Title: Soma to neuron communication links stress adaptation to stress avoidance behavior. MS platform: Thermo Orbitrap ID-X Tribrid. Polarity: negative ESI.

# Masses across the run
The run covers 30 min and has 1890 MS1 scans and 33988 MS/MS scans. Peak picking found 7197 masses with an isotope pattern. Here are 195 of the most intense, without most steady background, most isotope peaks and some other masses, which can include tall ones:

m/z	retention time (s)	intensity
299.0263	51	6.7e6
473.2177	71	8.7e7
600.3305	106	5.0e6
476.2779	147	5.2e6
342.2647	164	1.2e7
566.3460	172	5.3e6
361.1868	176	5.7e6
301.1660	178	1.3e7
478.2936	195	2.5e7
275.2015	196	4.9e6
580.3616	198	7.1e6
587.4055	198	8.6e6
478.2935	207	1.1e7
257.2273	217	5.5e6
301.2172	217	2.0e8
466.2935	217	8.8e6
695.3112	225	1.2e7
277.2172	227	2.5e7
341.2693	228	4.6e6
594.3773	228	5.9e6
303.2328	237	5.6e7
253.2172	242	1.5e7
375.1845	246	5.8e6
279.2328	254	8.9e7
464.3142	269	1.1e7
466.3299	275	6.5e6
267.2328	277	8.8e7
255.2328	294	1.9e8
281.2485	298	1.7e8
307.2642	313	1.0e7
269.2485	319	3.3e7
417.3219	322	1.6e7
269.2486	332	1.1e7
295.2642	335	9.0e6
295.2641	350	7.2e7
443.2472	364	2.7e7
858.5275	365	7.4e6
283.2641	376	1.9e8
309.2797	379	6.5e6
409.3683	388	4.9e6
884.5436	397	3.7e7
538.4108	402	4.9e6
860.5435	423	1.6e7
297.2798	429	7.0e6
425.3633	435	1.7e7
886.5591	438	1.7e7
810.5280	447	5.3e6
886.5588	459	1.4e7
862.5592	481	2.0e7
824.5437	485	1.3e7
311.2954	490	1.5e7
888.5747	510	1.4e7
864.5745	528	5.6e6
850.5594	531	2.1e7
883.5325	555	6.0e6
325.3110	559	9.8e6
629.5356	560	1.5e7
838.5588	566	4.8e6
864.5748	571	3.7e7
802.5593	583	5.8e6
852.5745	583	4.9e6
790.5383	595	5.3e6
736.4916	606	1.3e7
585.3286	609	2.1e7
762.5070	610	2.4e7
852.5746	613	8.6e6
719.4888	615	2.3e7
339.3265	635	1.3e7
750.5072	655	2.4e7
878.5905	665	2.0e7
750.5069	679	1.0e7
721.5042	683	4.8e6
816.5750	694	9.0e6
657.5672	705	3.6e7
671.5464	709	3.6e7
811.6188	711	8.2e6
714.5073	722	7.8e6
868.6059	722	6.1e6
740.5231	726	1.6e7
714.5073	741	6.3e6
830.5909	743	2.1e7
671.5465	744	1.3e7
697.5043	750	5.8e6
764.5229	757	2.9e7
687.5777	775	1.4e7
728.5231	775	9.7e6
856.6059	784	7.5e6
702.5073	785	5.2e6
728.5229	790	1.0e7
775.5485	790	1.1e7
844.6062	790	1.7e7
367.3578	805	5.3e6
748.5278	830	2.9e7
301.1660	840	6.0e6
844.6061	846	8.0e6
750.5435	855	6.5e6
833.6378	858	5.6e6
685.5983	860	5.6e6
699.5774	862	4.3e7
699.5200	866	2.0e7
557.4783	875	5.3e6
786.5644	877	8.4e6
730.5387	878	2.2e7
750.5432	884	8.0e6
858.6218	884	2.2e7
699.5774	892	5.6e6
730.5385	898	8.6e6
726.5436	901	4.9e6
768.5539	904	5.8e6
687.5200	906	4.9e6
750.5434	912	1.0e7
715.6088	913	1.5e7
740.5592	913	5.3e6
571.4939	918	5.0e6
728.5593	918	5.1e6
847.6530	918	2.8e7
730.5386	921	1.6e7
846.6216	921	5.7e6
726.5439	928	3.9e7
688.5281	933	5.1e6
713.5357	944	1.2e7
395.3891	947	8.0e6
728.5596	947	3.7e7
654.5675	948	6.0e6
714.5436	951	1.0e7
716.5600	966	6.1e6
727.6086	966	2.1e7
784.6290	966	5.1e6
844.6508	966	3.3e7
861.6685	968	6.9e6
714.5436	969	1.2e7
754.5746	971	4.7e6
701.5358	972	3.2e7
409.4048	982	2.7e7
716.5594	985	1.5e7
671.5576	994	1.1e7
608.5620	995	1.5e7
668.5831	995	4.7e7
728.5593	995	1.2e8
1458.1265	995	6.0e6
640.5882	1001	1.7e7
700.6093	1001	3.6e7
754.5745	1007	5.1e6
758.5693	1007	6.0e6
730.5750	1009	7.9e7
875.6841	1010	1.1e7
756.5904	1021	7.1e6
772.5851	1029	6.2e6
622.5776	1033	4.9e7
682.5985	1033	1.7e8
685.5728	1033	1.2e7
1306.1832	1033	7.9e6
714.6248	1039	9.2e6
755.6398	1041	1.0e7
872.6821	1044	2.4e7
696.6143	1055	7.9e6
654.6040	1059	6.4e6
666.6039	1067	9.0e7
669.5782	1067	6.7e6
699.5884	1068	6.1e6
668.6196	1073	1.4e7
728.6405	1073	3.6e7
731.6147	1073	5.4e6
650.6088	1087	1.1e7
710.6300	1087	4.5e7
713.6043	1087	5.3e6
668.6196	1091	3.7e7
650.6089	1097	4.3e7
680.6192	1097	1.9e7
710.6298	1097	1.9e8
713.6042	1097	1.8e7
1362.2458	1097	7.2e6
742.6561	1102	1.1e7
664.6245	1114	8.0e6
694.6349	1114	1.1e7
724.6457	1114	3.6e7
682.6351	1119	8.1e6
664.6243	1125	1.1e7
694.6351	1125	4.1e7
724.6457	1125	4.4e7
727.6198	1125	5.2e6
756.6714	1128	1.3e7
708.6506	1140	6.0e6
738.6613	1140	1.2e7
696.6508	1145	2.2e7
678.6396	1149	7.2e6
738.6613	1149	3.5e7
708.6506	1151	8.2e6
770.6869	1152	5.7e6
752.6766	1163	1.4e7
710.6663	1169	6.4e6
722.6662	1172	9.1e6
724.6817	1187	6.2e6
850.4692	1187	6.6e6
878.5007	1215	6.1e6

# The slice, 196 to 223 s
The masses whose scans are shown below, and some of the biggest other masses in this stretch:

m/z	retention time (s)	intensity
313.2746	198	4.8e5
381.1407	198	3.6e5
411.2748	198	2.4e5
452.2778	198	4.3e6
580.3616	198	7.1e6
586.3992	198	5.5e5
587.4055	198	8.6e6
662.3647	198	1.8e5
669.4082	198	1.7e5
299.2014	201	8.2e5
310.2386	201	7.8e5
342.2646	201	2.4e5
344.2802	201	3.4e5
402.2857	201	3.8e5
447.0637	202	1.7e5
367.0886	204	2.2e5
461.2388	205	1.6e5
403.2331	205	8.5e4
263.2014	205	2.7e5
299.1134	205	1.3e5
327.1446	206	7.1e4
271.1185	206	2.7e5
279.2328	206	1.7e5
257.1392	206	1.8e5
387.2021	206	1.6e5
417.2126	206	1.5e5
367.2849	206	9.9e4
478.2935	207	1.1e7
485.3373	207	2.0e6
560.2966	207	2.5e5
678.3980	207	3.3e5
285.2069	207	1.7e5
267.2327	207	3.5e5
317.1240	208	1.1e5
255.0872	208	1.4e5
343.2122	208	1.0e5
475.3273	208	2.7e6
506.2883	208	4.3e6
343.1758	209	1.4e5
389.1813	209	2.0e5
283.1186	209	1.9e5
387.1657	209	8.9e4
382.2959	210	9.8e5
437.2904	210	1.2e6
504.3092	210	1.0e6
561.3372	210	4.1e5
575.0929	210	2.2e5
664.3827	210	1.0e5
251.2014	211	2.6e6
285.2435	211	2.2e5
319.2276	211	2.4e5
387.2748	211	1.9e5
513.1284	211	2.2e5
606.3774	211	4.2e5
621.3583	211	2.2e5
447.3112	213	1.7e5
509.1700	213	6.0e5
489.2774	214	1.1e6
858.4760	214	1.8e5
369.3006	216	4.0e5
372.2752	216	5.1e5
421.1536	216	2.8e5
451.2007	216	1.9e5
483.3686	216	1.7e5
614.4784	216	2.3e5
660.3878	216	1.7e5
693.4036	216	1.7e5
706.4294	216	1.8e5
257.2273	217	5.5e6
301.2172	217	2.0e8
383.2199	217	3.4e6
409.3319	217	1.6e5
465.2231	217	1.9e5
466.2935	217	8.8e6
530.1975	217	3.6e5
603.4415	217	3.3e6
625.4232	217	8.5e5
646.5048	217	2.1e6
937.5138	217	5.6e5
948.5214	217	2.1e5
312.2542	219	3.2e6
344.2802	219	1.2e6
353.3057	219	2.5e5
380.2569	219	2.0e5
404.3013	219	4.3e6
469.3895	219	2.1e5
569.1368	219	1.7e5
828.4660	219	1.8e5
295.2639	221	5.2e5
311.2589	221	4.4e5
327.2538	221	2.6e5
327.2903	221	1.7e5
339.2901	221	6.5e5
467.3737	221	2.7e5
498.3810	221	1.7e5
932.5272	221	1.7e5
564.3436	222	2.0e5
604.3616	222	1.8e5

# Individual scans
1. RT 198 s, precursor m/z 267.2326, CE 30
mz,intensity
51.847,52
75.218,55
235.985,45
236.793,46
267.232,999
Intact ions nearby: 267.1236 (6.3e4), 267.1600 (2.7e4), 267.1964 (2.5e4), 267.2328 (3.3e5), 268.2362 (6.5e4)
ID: Best ion formula, uncertain: C17H31O2-. Another ion of the same compound would help confirm this.

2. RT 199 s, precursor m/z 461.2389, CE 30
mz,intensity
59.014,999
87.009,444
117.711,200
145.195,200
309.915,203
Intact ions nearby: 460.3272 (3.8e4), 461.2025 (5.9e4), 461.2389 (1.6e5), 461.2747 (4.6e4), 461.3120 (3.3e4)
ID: Ion formula C22H37O10-; adduct and structure open. This scan alone may not settle the call.
Peak formulas, by exact mass:
  59.014 = C2H3O2-
  87.009 = C3H3O3-

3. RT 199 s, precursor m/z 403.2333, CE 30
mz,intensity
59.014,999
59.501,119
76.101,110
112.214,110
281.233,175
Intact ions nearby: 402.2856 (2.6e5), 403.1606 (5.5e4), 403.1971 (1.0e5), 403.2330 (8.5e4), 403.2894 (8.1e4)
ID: Ion formula C20H35O8-; adduct and structure open. The spectrum may be mixed.
Peak formulas, by exact mass:
  59.014 = C2H3O2-

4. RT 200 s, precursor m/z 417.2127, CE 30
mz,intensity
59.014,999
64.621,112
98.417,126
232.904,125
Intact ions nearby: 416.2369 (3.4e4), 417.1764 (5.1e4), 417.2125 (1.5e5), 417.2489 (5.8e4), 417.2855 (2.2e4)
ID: Ion formula C20H33O9-; adduct and structure open. This scan alone may not settle the call.
Peak formulas, by exact mass:
  59.014 = C2H3O2-

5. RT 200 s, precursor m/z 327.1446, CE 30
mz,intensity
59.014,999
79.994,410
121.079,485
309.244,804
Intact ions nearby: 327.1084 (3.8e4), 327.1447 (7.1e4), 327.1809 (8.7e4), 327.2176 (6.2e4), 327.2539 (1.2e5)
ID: Best ion formula, uncertain: C16H23O7-. The spectrum may be mixed.

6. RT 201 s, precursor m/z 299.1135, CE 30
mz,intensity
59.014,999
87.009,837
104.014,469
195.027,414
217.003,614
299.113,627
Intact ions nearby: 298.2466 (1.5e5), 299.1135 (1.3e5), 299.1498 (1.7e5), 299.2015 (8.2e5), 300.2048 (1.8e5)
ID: Best ion formula, uncertain: C14H19O7-. The spectrum may be mixed.
Peak formulas, by exact mass:
  59.014 = C2H3O2-
  87.009 = C3H3O3-
  299.113 = C14H19O7- precursor

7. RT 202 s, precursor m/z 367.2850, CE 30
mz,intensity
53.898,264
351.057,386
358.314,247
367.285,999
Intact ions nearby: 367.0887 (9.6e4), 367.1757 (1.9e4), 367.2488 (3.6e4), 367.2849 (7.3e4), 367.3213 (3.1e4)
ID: Best ion formula, uncertain: C22H39O4-. This scan alone may not settle the call. The spectrum may be mixed.

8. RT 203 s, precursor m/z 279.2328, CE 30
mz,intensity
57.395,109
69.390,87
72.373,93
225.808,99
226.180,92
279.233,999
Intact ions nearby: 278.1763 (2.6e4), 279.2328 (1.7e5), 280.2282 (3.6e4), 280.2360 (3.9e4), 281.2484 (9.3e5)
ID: Ion formula C18H31O2-; adduct and structure open. This scan alone may not settle the call.

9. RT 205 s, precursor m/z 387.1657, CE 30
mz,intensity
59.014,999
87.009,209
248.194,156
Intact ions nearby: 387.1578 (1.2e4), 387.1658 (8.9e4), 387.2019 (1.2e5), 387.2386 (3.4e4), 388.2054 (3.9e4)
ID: Ion formula C18H27O9-; adduct and structure open.
Peak formulas, by exact mass:
  59.014 = C2H3O2-
  87.009 = C3H3O3-

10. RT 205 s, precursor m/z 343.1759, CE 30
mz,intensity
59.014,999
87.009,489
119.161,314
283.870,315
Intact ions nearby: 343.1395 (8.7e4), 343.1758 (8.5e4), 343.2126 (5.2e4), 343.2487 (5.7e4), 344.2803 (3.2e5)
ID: Ion formula C17H27O7-; adduct and structure open.
Peak formulas, by exact mass:
  59.014 = C2H3O2-
  87.009 = C3H3O3-

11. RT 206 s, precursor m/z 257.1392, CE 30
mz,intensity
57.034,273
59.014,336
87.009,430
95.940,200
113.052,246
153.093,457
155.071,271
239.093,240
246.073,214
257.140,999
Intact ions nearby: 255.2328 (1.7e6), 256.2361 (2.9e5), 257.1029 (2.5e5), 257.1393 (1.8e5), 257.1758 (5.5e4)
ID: Ion formula C13H21O5-; adduct and structure open.
Peak formulas, by exact mass:
  57.034 = C3H5O-
  59.014 = C2H3O2-
  87.009 = C3H3O3-
  153.093 = C9H13O2-
  155.071 = C8H11O3-
  257.140 = C13H21O5- precursor

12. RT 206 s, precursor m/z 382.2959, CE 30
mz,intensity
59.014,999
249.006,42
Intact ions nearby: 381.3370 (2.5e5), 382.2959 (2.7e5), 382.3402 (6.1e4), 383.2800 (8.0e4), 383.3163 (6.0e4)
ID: Ion formula C22H40NO4-; adduct and structure open.
Peak formulas, by exact mass:
  59.014 = C2H3O2-

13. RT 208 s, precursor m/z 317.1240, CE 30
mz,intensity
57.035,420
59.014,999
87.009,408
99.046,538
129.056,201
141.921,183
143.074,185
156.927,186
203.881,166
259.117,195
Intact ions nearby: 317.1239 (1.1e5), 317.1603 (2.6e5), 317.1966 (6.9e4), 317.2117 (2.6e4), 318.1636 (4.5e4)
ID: Ion formula C14H21O8-; adduct and structure open.
Peak formulas, by exact mass:
  57.035 = C3H5O-
  59.014 = C2H3O2-
  87.009 = C3H3O3-
  99.046 = C5H7O2-
  129.056 = C6H9O3-

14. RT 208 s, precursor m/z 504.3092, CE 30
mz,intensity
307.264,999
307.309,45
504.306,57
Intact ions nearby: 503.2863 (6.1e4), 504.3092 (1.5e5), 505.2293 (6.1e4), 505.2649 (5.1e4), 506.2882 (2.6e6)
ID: Likely formula C25H48NO7P ([M-H]-, ion C25H47NO7P-). Class: Glycerophospholipids.
Peak formulas, by exact mass:
  307.264 = C20H35O2-
  504.306 = C25H47NO7P- precursor

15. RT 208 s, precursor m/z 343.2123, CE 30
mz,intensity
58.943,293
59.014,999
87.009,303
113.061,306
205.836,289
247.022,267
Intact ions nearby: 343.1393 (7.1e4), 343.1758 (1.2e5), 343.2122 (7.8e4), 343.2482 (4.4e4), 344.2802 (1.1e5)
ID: Ion formula C18H31O6-; adduct and structure open.
Peak formulas, by exact mass:
  59.014 = C2H3O2-
  87.009 = C3H3O3-
  113.061 = C6H9O2-

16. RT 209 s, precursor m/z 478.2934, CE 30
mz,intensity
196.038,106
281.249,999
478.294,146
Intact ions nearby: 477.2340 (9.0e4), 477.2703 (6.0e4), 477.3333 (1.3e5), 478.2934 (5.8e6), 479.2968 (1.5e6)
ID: Lipid: LPE 18:1 (C23H46NO7P, [M-H]-).
Peak formulas, by exact mass:
  196.038 = C5H11NO5P-
  281.249 = C18H33O2-
  478.294 = C23H45NO7P- precursor

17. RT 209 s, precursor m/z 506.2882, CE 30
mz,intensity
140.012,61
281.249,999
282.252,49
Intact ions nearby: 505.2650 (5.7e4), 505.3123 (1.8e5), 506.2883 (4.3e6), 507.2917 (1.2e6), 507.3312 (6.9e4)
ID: Likely formula C24H46NO8P ([M-H]-, ion C24H45NO8P-).
Peak formulas, by exact mass:
  140.012 = C2H7NO4P-
  281.249 = C18H33O2-
Chance of each structure for C24H46NO8P [M-H]-:
  CCCCCCCCC=CCCCCCCCC(=O)OCC(COP(=O)(O)OCCN)OC=O (in silico) (0.15)
  CCCCCCCCC=CCCCCCCCC(=O)OC(COC=O)COP(=O)(O)OCCN (in silico) (0.08)
  none of these (0.77)

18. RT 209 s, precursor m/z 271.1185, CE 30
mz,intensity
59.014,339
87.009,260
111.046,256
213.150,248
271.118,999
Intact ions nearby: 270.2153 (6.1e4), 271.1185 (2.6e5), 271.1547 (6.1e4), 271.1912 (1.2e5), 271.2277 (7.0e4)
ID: Ion formula C13H19O6-; adduct and structure open.
Peak formulas, by exact mass:
  59.014 = C2H3O2-
  87.009 = C3H3O3-
  111.046 = C6H7O2-
  271.118 = C13H19O6- precursor

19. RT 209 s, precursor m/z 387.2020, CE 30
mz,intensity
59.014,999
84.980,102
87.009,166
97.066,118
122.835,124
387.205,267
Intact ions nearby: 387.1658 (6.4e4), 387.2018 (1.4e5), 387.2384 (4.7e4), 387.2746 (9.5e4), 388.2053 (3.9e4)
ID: Ion formula C19H31O8-; adduct and structure open.
Peak formulas, by exact mass:
  59.014 = C2H3O2-
  87.009 = C3H3O3-
  97.066 = C6H9O-
  387.205 = C19H31O8- precursor

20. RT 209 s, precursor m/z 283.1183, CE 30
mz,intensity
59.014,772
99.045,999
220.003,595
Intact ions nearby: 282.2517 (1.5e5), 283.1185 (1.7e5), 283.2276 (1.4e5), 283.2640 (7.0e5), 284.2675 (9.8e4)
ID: Ion formula C14H19O6-; adduct and structure open.
Peak formulas, by exact mass:
  59.014 = C2H3O2-
  99.045 = C5H7O2-

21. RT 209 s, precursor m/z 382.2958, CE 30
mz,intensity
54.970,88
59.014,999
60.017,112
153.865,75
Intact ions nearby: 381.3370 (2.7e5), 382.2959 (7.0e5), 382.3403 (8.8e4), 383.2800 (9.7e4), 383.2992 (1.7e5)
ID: Ion formula C22H40NO4-; adduct and structure open.
Peak formulas, by exact mass:
  59.014 = C2H3O2-

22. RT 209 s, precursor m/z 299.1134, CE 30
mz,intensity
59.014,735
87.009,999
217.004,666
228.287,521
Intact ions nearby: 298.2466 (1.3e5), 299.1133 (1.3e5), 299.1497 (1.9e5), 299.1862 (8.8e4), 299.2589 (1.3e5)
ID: Ion formula C14H19O7-; adduct and structure open.
Peak formulas, by exact mass:
  59.014 = C2H3O2-
  87.009 = C3H3O3-

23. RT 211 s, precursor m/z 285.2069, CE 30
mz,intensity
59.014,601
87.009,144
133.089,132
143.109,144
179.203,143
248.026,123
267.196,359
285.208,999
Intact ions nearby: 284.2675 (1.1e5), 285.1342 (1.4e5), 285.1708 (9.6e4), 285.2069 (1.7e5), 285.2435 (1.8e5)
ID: Ion formula C16H29O4-; adduct and structure open.
Peak formulas, by exact mass:
  59.014 = C2H3O2-
  87.009 = C3H3O3-
  267.196 = C16H27O3- (loss of H2O)
  285.208 = C16H29O4- precursor

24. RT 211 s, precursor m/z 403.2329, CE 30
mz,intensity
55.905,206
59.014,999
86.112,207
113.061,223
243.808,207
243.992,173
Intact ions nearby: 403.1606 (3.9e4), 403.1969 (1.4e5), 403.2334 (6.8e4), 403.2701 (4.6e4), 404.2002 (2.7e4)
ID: Best ion formula, uncertain: C20H35O8-. The spectrum may be mixed.
Peak formulas, by exact mass:
  59.014 = C2H3O2-
  113.061 = C6H9O2-

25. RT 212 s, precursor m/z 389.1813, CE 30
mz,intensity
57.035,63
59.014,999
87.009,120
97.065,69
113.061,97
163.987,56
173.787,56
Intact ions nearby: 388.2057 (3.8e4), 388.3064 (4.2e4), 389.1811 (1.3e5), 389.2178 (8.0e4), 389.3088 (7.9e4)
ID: Ion formula C18H29O9-; adduct and structure open.
Peak formulas, by exact mass:
  57.035 = C3H5O-
  59.014 = C2H3O2-
  87.009 = C3H3O3-
  97.065 = C6H9O-
  113.061 = C6H9O2-

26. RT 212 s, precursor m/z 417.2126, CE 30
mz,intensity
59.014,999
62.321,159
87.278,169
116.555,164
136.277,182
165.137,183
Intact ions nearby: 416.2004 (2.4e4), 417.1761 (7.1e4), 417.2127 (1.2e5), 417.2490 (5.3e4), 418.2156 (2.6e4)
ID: Ion formula C20H33O9-; adduct and structure open. This scan alone may not settle the call. The spectrum may be mixed.
Peak formulas, by exact mass:
  59.014 = C2H3O2-

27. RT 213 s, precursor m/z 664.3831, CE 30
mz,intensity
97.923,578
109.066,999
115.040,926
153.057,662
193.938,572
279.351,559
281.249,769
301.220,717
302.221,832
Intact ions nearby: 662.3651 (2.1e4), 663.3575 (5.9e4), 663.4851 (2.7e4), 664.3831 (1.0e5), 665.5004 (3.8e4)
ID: A weak lead: PC 24:2;O3, C32H60NO11P, [M-H]-. This scan alone may not settle the call.
Peak formulas, by exact mass:
  109.066 = C7H9O-
  115.040 = C5H7O3-
  153.057 = C8H9O3-
  281.249 = C18H33O2-

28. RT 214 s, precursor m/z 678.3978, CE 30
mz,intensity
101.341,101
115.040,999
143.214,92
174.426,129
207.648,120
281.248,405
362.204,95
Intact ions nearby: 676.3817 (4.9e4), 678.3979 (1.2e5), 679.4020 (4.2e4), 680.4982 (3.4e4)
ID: Best ion formula, uncertain: C33H61NO11P-. This scan alone may not settle the call.
Peak formulas, by exact mass:
  115.040 = C5H7O3-
  281.248 = C18H33O2-

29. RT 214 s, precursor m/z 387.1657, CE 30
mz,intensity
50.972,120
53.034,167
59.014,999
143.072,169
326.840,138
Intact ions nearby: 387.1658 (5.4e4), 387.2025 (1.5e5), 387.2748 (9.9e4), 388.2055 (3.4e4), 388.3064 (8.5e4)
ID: Ion formula C18H27O9-; adduct and structure open.
Peak formulas, by exact mass:
  59.014 = C2H3O2-
  143.072 = C7H11O3-

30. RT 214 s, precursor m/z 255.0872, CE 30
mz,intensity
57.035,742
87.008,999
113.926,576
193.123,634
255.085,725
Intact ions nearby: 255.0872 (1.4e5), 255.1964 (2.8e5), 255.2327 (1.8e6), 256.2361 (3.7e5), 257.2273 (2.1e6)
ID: Ion formula C12H15O6-; adduct and structure open.
Peak formulas, by exact mass:
  57.035 = C3H5O-
  87.008 = C3H3O3-
  255.085 = C12H15O6- precursor

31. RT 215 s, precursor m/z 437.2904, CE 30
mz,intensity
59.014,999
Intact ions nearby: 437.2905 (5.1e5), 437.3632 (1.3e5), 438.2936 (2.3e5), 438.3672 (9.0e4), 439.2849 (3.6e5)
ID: Best ion formula, uncertain: C25H41O6-. This scan alone may not settle the call.
Peak formulas, by exact mass:
  59.014 = C2H3O2-

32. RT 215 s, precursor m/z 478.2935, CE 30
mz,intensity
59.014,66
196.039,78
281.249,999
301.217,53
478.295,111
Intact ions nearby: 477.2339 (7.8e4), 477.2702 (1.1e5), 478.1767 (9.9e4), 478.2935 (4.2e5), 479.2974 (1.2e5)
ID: [M-H]- of LPE 18:1, C23H46NO7P (rule-based lipid annotation).
Peak formulas, by exact mass:
  59.014 = C2H3O2-
  196.039 = C5H11NO5P-
  281.249 = C18H33O2-
  478.295 = C23H45NO7P- precursor

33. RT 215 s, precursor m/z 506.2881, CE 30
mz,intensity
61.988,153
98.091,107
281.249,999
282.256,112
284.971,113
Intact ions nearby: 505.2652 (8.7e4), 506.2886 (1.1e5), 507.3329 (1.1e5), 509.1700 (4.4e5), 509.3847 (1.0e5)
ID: Ion formula C24H45NO8P-; adduct and structure open. Class: Glycerophospholipids. This scan alone may not settle the call.
Peak formulas, by exact mass:
  281.249 = C18H33O2-

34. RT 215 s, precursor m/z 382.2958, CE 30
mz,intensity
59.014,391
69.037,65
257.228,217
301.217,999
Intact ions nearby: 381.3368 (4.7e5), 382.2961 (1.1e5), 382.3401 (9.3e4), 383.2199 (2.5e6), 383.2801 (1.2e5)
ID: Ion formula C22H40NO4-; adduct and structure open. This scan alone may not settle the call.
Peak formulas, by exact mass:
  59.014 = C2H3O2-
  257.228 = C19H29-
  301.217 = C20H29O2-

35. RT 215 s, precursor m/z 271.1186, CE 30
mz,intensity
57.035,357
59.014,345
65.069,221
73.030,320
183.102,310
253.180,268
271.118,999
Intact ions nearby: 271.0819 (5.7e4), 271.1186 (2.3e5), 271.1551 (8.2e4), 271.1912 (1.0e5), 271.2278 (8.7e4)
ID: Ion formula C13H19O6-; adduct and structure open. This scan alone may not settle the call. The spectrum may be mixed.
Peak formulas, by exact mass:
  57.035 = C3H5O-
  59.014 = C2H3O2-
  73.030 = C3H5O2-
  183.102 = C10H15O3- (loss of C3H4O3)
  271.118 = C13H19O6- precursor

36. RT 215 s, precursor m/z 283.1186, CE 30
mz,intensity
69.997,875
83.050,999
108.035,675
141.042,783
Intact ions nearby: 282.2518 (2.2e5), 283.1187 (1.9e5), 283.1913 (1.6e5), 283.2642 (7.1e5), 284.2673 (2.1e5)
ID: Best ion formula, uncertain: C14H19O6-. This scan alone may not settle the call. The spectrum may be mixed.

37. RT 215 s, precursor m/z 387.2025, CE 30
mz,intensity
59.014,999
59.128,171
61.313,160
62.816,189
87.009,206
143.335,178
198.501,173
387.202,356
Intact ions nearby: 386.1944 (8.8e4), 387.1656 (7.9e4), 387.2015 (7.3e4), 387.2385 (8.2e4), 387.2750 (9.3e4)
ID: Best ion formula, uncertain: C19H31O8-. The spectrum may be mixed.
Peak formulas, by exact mass:
  59.014 = C2H3O2-
  87.009 = C3H3O3-
  387.202 = C19H31O8- precursor

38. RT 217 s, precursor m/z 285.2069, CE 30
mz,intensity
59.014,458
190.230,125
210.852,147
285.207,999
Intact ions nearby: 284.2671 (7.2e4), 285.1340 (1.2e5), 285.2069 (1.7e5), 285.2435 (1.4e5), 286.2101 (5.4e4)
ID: Likely formula C16H30O4 ([M-H]-, ion C16H29O4-). The spectrum may be mixed.
Peak formulas, by exact mass:
  59.014 = C2H3O2-
  285.207 = C16H29O4- precursor

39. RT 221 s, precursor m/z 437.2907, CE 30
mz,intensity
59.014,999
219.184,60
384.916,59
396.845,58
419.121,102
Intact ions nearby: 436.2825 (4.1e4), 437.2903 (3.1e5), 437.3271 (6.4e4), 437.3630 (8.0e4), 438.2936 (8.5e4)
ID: Best ion formula, uncertain: C25H41O6-.
Peak formulas, by exact mass:
  59.014 = C2H3O2-

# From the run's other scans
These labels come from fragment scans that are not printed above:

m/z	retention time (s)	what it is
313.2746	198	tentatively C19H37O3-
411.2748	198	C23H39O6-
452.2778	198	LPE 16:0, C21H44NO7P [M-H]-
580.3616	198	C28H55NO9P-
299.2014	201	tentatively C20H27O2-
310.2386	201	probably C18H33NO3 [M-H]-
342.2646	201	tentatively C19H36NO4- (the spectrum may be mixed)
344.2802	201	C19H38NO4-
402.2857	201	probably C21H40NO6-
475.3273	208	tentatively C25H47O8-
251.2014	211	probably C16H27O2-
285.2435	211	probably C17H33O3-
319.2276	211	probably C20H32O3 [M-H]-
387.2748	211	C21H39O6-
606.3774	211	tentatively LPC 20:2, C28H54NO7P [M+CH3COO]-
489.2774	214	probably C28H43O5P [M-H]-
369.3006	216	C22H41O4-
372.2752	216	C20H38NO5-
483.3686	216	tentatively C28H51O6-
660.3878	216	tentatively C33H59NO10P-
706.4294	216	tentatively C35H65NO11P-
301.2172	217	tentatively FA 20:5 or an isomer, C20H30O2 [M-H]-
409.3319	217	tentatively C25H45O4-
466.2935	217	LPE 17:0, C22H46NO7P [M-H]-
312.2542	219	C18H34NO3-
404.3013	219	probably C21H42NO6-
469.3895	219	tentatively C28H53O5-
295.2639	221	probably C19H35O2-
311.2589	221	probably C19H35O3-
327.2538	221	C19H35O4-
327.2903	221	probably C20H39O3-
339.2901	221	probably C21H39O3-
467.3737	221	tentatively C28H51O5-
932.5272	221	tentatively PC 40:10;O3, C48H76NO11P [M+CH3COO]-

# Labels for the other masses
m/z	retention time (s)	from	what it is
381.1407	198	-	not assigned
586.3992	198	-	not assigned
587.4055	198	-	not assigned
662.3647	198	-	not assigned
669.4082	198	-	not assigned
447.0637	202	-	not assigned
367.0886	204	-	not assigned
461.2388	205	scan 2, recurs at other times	probably C22H37O10- (perhaps background, or a peak's tail)
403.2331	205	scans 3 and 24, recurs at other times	C20H35O8- (the spectrum may be mixed) (perhaps background, or a peak's tail)
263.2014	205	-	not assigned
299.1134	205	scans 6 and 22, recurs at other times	tentatively C14H19O7- (the spectrum may be mixed) (perhaps background, or a peak's tail)
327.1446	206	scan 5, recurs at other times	tentatively C16H23O7- (the spectrum may be mixed) (perhaps background, or a peak's tail)
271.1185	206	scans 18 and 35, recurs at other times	C13H19O6- (perhaps background, or a peak's tail)
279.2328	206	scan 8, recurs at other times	probably C18H31O2- (perhaps background, or a peak's tail)
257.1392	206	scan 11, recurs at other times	C13H21O5- (perhaps background, or a peak's tail)
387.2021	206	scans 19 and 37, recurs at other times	C19H31O8- (perhaps background, or a peak's tail)
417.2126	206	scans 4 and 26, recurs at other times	probably C20H33O9- (perhaps background, or a peak's tail)
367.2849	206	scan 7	tentatively C22H39O4- (the spectrum may be mixed)
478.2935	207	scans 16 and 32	LPE 18:1, C23H46NO7P [M-H]-
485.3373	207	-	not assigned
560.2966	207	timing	probably [M-H+CH3COONa]- of the molecule that gives 478.2935 (LPE 18:1)
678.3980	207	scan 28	tentatively C33H61NO11P-
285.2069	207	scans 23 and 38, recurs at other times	probably C16H30O4 [M-H]- (the spectrum may be mixed) (perhaps background, or a peak's tail)
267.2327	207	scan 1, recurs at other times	tentatively C17H31O2- (perhaps background, or a peak's tail)
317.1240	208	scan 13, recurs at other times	C14H21O8- (perhaps background, or a peak's tail)
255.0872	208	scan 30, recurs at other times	C12H15O6- (perhaps background, or a peak's tail)
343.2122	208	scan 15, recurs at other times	C18H31O6- (perhaps background, or a peak's tail)
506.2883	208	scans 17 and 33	probably C24H46NO8P [M-H]-
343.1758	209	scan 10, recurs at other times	C17H27O7- (perhaps background, or a peak's tail)
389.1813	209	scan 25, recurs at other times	C18H29O9- (perhaps background, or a peak's tail)
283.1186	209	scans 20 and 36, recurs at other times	C14H19O6- (perhaps background, or a peak's tail)
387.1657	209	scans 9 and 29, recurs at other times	C18H27O9- (perhaps background, or a peak's tail)
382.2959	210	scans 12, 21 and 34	C22H40NO4-
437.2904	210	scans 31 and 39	tentatively C25H41O6-
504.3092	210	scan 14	probably C25H48NO7P [M-H]-
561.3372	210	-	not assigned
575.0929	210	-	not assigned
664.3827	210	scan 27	tentatively PC 24:2;O3, C32H60NO11P [M-H]-
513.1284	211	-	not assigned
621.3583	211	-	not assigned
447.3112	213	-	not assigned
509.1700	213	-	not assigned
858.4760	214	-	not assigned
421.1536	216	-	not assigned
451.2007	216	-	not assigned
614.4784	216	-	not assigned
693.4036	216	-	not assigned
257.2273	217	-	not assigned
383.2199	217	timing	probably [M-H+CH3COONa]- of the molecule that gives 301.2172 (tentatively FA 20:5 or an isomer)
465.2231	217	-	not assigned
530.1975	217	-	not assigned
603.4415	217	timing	probably [2M-H]- of the molecule that gives 301.2172 (tentatively FA 20:5 or an isomer)
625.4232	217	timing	probably [2M+Na-2H]- of the molecule that gives 301.2172 (tentatively FA 20:5 or an isomer)
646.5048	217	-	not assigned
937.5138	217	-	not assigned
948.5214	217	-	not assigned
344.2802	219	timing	probably [M-H]- of the molecule that gives 404.3013 (C19H39NO4)
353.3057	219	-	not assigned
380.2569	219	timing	probably [M+Cl]- of the molecule that gives 404.3013 (C19H39NO4)
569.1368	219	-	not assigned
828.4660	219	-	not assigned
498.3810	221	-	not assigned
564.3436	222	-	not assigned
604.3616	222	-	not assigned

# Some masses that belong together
- At 207 s, 2 masses probably come from one molecule, LPE 18:1 (C23H46NO7P): 478.2935 [M-H]- and 560.2966 [M-H+CH3COONa]-.
- At 217 s, 4 masses probably come from one molecule, tentatively FA 20:5 or an isomer (C20H30O2): 301.2172 [M-H]-, 383.2199 [M-H+CH3COONa]-, 603.4415 [2M-H]- and 625.4232 [2M+Na-2H]-.
- At 219 s, 3 masses probably come from one molecule, C19H39NO4: 404.3013 [M+CH3COO]-, 344.2802 [M-H]- and 380.2569 [M+Cl]-.